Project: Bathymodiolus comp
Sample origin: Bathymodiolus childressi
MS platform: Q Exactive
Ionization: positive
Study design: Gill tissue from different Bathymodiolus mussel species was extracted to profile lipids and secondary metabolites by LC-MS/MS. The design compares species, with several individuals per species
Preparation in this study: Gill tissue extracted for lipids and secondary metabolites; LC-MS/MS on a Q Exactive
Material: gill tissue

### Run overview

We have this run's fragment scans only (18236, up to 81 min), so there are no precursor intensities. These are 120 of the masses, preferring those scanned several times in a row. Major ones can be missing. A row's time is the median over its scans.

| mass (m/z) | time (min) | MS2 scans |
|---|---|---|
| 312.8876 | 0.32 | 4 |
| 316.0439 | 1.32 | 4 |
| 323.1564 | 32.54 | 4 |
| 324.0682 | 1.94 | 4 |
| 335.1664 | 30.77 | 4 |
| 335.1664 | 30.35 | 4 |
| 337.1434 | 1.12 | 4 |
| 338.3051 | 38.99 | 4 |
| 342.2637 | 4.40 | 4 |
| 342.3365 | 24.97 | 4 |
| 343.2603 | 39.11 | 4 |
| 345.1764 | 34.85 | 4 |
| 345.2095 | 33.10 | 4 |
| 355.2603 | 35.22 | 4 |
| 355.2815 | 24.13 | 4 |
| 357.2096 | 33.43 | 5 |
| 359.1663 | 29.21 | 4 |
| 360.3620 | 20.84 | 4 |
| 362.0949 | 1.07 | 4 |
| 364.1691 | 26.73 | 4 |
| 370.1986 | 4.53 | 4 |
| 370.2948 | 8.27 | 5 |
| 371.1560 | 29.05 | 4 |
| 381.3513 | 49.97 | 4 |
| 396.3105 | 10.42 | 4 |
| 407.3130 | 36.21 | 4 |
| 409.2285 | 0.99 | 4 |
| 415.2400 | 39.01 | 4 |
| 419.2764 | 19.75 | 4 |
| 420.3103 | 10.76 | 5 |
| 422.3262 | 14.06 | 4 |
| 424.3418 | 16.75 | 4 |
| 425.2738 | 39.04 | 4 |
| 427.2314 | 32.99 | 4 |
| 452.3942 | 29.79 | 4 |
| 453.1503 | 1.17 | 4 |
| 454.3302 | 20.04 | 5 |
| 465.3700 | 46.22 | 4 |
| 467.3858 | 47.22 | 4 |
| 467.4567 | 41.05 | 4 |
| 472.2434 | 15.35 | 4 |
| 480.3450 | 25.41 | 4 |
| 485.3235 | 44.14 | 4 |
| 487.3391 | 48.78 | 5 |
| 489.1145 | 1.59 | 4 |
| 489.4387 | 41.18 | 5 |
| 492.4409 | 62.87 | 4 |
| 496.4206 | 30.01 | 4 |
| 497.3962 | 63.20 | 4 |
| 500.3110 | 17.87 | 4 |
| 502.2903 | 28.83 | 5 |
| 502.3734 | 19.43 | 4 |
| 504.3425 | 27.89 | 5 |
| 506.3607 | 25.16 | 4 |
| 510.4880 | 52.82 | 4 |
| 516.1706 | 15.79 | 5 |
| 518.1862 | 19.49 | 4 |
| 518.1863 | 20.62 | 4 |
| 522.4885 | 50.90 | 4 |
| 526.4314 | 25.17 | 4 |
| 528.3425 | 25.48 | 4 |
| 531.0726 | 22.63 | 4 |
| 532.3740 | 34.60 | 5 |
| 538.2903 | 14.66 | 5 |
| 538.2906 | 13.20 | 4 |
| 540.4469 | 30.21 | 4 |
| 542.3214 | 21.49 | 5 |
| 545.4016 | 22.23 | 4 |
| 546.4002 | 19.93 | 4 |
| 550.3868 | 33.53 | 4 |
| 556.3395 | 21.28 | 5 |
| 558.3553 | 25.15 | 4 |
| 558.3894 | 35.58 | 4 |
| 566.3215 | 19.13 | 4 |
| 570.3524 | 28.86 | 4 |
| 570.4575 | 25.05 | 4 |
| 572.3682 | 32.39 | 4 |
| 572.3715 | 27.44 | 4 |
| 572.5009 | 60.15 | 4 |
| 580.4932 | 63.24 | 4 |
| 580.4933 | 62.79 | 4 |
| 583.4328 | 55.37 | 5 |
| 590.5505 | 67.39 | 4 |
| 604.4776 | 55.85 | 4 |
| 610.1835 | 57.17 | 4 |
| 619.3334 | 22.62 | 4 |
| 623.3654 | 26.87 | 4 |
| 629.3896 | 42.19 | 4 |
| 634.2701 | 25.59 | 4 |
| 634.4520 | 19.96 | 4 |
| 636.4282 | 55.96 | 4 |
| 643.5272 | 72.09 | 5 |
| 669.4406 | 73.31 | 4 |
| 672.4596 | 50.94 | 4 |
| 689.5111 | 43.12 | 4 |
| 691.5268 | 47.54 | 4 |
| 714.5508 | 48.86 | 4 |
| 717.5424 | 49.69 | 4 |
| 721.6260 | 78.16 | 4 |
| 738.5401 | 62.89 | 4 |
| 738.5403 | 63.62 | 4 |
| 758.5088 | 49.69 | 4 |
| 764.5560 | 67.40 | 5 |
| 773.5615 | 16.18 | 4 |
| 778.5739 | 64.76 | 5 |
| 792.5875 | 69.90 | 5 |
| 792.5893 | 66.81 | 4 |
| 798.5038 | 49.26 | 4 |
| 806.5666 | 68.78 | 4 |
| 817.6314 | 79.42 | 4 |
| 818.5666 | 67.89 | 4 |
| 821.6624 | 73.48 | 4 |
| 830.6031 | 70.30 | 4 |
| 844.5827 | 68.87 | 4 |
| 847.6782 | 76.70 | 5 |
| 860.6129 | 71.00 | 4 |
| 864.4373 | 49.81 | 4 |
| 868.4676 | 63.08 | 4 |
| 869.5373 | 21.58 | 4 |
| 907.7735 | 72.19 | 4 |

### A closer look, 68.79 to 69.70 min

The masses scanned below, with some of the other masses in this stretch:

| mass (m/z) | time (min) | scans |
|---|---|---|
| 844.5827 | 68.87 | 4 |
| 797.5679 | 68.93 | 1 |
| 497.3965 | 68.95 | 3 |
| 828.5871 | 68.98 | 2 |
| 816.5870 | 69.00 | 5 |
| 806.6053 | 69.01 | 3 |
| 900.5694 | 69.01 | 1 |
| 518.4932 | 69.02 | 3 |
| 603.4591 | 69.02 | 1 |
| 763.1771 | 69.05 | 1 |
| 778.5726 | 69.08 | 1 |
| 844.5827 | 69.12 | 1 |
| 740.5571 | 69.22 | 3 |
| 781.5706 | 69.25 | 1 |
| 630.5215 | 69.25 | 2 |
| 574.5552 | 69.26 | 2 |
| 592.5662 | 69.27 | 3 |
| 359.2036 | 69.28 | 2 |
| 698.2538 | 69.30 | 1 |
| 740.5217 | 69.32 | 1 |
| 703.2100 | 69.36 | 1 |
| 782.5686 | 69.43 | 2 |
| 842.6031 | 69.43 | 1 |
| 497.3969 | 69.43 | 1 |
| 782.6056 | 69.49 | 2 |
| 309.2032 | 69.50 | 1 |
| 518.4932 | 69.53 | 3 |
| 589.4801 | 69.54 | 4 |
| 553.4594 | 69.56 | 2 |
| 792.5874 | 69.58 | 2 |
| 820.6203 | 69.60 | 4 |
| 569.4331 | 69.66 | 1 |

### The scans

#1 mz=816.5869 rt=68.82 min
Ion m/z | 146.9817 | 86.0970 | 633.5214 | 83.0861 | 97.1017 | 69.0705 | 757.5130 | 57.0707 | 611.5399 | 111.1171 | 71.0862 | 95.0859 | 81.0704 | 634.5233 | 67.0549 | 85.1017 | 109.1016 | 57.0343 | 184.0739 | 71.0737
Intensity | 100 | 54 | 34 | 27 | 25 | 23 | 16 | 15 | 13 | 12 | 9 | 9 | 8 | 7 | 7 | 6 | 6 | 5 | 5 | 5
Likely the lipid PC O-38:5 (C46H84NO7P, [M+Na]+). This ion alone may not settle the call. Confidence 0.82.

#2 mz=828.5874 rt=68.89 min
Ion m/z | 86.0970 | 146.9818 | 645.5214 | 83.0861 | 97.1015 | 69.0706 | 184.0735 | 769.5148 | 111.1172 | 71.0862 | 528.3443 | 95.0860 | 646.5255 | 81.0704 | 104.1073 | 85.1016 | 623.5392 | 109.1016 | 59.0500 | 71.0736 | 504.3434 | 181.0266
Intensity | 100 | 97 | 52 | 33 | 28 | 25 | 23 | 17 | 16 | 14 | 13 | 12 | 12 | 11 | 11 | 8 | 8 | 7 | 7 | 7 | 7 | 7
Best ion formula, uncertain: C47H84NNaO7P+.

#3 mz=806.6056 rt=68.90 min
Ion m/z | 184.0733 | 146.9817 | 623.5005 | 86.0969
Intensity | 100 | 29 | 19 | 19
C47H85NO7P+; most likely C47H84NO7P as [M+H]+. No structure assigned. Confidence 0.94.

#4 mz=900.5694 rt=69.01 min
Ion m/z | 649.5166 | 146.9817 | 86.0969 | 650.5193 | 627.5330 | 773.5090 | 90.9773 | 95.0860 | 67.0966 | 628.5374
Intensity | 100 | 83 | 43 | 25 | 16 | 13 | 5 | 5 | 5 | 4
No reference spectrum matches. No confident formula. By mass alone: 95.0860 C7H11+, 86.0969 C5H12N+.

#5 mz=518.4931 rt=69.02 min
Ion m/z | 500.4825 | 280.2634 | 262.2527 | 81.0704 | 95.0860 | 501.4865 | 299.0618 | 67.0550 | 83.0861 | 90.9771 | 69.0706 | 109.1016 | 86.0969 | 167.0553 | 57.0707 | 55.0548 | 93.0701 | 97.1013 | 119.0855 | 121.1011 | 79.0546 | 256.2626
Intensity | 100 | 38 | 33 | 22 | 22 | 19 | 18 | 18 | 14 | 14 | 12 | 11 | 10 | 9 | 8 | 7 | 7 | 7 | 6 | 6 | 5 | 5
Fragment formulas: 500.4825 C34H62NO+, 280.2634 C18H34NO+, 81.0704 C6H9+. C34H64NO2+; most likely C34H65NO3 as [M+H-H2O]+. No structure assigned. Confidence 0.93.

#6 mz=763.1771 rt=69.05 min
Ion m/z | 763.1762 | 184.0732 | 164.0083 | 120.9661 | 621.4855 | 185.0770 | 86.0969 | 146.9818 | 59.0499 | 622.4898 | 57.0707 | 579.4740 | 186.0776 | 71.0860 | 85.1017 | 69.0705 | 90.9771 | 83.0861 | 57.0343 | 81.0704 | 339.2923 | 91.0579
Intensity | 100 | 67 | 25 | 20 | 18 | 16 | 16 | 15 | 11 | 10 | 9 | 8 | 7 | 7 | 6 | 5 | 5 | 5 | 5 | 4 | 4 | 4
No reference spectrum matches. No confident formula. By mass alone: 86.0969 C5H12N+, 85.1017 C6H13+, 83.0861 C6H11+, 71.0860 C5H11+, 69.0705 C5H9+.

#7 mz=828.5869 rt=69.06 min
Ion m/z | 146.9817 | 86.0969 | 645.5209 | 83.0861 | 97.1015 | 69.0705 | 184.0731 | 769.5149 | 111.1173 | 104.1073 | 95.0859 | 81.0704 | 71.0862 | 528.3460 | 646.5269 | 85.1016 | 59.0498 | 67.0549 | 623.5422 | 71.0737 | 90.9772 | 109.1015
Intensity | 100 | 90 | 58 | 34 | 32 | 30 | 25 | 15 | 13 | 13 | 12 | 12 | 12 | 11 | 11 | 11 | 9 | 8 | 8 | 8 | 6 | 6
Comes out with scan 3, and together they fit one molecule, C47H84NO7P, as [M+H]+ there and [M+Na]+ here. So this ion is probably C47H84NNaO7P+.

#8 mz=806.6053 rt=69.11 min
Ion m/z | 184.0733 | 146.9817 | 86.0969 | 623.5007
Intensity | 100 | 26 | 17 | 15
C47H85NO7P+; most likely C47H84NO7P as [M+H]+. No structure assigned. Confidence 0.94. Class: Glycerophospholipids.

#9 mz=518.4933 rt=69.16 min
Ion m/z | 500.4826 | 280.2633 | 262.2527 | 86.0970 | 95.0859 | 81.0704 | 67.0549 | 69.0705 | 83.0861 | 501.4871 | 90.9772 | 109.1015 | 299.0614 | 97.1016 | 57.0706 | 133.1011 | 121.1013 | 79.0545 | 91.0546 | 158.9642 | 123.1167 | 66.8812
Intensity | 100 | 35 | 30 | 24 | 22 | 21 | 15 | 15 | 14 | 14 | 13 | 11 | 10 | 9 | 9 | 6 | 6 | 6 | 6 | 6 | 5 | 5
C34H64NO2+; most likely C34H65NO3 as [M+H-H2O]+. No structure assigned. Confidence 0.92.

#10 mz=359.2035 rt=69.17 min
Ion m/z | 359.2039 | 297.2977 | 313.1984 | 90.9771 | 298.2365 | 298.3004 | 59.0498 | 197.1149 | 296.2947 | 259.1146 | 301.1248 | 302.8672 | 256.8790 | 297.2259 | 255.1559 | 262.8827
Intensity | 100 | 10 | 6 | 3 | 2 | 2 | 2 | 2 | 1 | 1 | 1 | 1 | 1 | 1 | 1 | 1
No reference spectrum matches. No confident formula. Neutral losses: CH2O2 to 313.1984. By mass alone: 59.0498 C3H7O+.

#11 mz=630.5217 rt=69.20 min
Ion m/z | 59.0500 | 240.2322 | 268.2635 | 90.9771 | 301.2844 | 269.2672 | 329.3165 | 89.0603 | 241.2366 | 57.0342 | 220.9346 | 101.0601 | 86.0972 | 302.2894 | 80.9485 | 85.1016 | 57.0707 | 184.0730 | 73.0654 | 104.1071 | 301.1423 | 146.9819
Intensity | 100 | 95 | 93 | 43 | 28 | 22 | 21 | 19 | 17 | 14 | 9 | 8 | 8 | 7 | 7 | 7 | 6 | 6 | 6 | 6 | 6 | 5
Tentatively the lipid Cer 38:2;O2 (C38H73NO3, [M+K]+). This ion alone may not settle the call. Confidence 0.54.

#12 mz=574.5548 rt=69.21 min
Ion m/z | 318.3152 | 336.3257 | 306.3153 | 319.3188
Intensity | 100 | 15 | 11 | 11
Composition C38H72NO2+; not identified further.

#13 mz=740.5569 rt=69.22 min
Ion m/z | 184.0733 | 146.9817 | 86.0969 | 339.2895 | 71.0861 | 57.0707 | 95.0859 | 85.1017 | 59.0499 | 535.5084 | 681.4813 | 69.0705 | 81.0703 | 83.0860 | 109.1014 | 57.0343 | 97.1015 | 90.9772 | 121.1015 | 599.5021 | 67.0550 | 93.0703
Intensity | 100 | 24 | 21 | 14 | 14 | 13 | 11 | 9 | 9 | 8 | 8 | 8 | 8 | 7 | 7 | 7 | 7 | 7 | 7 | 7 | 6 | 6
Peaks explained: 339.2895 C21H39O3+, 146.9817 C2H5NaO4P+, 86.0969 C5H12N+. Best ion formula, uncertain: C40H80NNaO7P+. Confidence 0.52.

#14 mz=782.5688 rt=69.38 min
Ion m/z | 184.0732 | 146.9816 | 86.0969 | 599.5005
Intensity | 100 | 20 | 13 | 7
Fragments: 146.9816 C2H5NaO4P+, 86.0969 C5H12N+. Composition C42H82NNaO8P+; not identified further. Confidence 0.95.

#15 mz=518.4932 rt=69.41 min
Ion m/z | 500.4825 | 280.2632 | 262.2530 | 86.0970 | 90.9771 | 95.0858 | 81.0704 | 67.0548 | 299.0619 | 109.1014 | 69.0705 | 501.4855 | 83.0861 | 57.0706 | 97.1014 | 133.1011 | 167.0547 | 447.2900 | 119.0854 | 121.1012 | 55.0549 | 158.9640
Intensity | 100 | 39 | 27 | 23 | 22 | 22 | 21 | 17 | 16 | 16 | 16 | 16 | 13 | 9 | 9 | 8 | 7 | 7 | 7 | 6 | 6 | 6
Fragment formulas: 500.4825 C34H62NO+, 262.2530 C18H32N+, 95.0858 C7H11+, 86.0970 C5H12N+. C34H64NO2+; most likely C34H65NO3 as [M+H-H2O]+. No structure assigned. Confidence 0.92.

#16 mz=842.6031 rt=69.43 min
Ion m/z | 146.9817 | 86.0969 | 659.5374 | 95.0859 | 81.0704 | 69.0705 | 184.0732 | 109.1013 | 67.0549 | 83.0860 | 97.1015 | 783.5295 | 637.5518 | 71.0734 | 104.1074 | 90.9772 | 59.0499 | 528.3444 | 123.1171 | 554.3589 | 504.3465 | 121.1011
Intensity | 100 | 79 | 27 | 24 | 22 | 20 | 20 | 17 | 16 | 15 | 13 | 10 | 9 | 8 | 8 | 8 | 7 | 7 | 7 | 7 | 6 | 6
Likely the lipid PC O-40:6 (C48H86NO7P, [M+Na]+). This ion alone may not settle the call. Confidence 0.70.

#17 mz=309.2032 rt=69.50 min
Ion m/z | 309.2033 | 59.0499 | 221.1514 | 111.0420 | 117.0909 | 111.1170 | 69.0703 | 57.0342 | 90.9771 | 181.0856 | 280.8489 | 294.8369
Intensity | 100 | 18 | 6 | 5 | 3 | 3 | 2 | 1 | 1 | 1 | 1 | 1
Tentatively 2,2,4-Trimethyl-1,3-pentadienol diisobutyrate, CC(C)C(=O)OCC(C)(C)C(OC(=O)C(C)C)C(C)C (C16H30O4, [M+Na]+). Confidence 0.68.
Chance of each structure for C16H30O4 [M+Na]+:
  2,2,4-Trimethyl-1,3-pentadienol diisobutyrate, CC(C)C(=O)OCC(C)(C)C(OC(=O)C(C)C)C(C)C, p=0.68
  (3-butanoyloxy-2,2,4-trimethylpentyl) butanoate, CCCC(=O)OCC(C)(C)C(OC(=O)CCC)C(C)C, p=0.06
  2,4,4-trimethylpentane-1,3-diyl bis(2-methylpropanoate), CC(C)C(=O)OCC(C)C(OC(=O)C(C)C)C(C)(C)C, p=0.06
  none of these, p=0.20

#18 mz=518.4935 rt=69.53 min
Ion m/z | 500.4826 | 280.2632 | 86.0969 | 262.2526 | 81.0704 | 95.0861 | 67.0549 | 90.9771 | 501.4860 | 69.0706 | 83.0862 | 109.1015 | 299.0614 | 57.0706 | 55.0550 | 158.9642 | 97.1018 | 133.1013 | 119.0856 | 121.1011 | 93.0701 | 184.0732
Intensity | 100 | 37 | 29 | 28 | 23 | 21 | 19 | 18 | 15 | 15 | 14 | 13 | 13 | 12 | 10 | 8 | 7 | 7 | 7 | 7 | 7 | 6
Fragments: 500.4826 C34H62NO+, 86.0969 C5H12N+, 81.0704 C6H9+. C34H64NO2+; most likely C34H65NO3 as [M+H-H2O]+. No structure assigned. Confidence 0.92.

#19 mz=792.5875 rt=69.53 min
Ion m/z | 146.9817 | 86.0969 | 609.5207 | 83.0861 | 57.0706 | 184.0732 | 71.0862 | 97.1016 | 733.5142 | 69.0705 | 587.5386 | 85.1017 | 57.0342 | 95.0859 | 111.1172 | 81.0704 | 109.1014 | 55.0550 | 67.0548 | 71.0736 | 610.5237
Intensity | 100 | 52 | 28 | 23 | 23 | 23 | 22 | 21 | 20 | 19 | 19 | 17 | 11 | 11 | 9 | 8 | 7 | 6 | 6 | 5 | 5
Formula C44H84NO7P ([M+Na]+), rings plus double bonds: 4. No structure assigned.

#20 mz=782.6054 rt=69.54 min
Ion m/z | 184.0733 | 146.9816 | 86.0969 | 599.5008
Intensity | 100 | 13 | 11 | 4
Best ion formula, uncertain: C45H85NO7P+. Confidence 0.85.

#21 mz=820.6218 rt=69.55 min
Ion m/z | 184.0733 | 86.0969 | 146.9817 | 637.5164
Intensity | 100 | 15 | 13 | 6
C48H87NO7P+; most likely C48H86NO7P as [M+H]+. No structure assigned. Confidence 0.90.

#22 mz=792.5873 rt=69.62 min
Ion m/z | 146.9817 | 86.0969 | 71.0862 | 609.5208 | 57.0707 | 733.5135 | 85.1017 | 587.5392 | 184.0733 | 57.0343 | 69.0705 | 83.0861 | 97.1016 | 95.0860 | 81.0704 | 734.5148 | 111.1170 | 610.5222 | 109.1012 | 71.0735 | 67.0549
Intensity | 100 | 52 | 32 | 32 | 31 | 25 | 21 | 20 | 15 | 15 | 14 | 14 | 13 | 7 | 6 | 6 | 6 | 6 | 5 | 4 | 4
Fragment formulas: 146.9817 C2H5NaO4P+, 86.0969 C5H12N+, 71.0862 C5H11+. Best formula C44H84NO7P as [M+Na]+; not identified further.

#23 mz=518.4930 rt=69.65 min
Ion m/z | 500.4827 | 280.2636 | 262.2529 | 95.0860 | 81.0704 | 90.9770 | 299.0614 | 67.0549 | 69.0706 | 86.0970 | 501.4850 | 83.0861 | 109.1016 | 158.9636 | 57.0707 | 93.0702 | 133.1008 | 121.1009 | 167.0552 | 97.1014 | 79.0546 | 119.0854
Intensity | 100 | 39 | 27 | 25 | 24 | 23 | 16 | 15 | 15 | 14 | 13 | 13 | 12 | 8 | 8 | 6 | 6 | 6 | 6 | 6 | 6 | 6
Composition C34H64NO2+; not identified further. Confidence 0.93.

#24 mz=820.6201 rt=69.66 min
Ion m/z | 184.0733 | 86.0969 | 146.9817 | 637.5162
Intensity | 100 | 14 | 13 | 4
Likely the lipid PC O-40:6 (C48H86NO7P, [M+H]+). Confidence 0.74.

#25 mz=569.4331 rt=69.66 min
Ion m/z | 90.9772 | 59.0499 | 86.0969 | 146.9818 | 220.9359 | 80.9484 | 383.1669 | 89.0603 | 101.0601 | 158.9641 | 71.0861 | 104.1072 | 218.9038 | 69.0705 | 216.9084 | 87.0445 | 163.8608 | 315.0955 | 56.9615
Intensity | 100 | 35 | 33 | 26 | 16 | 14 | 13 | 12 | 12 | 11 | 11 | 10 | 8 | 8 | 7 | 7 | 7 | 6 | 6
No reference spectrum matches. No confident formula. By mass alone: 104.1072 C5H14NO+, 101.0601 C5H9O2+, 89.0603 C4H9O2+, 86.0969 C5H12N+, 71.0861 C5H11+.

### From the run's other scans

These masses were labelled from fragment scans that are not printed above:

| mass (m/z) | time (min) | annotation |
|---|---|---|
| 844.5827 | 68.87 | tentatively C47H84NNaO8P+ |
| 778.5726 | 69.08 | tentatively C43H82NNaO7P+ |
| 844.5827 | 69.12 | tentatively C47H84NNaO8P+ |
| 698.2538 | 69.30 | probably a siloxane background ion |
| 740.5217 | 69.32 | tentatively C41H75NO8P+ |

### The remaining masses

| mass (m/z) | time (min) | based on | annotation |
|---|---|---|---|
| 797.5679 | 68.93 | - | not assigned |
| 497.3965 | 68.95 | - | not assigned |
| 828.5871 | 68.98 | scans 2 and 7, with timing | probably [M+Na]+ of the molecule that gives 806.6053 (C47H84NO7P) |
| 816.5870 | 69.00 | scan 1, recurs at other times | likely PC O-38:5, C46H84NO7P [M+Na]+ (perhaps background, or a peak's tail) |
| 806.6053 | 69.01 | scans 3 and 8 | probably C47H84NO7P [M+H]+ |
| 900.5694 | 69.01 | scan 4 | not assigned |
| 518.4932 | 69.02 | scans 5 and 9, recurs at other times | probably C34H65NO3 [M+H-H2O]+ (perhaps background, or a peak's tail) |
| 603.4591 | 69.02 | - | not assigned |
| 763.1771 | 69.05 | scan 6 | not assigned |
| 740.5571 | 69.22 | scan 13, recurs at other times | tentatively C40H80NNaO7P+ (perhaps background, or a peak's tail) |
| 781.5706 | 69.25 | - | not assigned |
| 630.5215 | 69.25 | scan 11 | tentatively Cer 38:2;O2, C38H73NO3 [M+K]+ |
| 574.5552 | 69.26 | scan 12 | probably C38H72NO2+ |
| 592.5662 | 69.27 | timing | probably [M+H]+ of the molecule that gives 630.5215 (tentatively Cer 38:2;O2) |
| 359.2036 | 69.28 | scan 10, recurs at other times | not assigned (perhaps background, or a peak's tail) |
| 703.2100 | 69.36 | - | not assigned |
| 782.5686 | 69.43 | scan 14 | C42H82NNaO8P+ |
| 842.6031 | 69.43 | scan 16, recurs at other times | likely PC O-40:6, C48H86NO7P [M+Na]+ (perhaps background, or a peak's tail) |
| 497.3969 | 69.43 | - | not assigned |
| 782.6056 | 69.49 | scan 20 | tentatively C45H85NO7P+ |
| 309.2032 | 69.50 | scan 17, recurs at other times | tentatively 2,2,4-Trimethyl-1,3-pentadienol diisobutyrate, C16H30O4 [M+Na]+, usually a lab contaminant (perhaps background, or a peak's tail) |
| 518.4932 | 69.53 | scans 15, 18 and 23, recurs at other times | probably C34H65NO3 [M+H-H2O]+ (perhaps background, or a peak's tail) |
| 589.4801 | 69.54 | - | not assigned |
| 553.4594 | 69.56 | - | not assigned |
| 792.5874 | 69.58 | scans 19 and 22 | probably C44H84NO7P [M+Na]+ |
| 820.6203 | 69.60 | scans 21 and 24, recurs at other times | likely PC O-40:6, C48H86NO7P [M+H]+ (perhaps background, or a peak's tail) |
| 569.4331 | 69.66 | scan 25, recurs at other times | not assigned (perhaps background, or a peak's tail) |

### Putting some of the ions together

- At 69.01 min, 2 masses probably come from one molecule, C47H84NO7P: 806.6053 [M+H]+ and 828.5871 [M+Na]+.
- At 69.25 min, 2 masses probably come from one molecule, tentatively Cer 38:2;O2 (C38H73NO3): 630.5215 [M+K]+ and 592.5662 [M+H]+.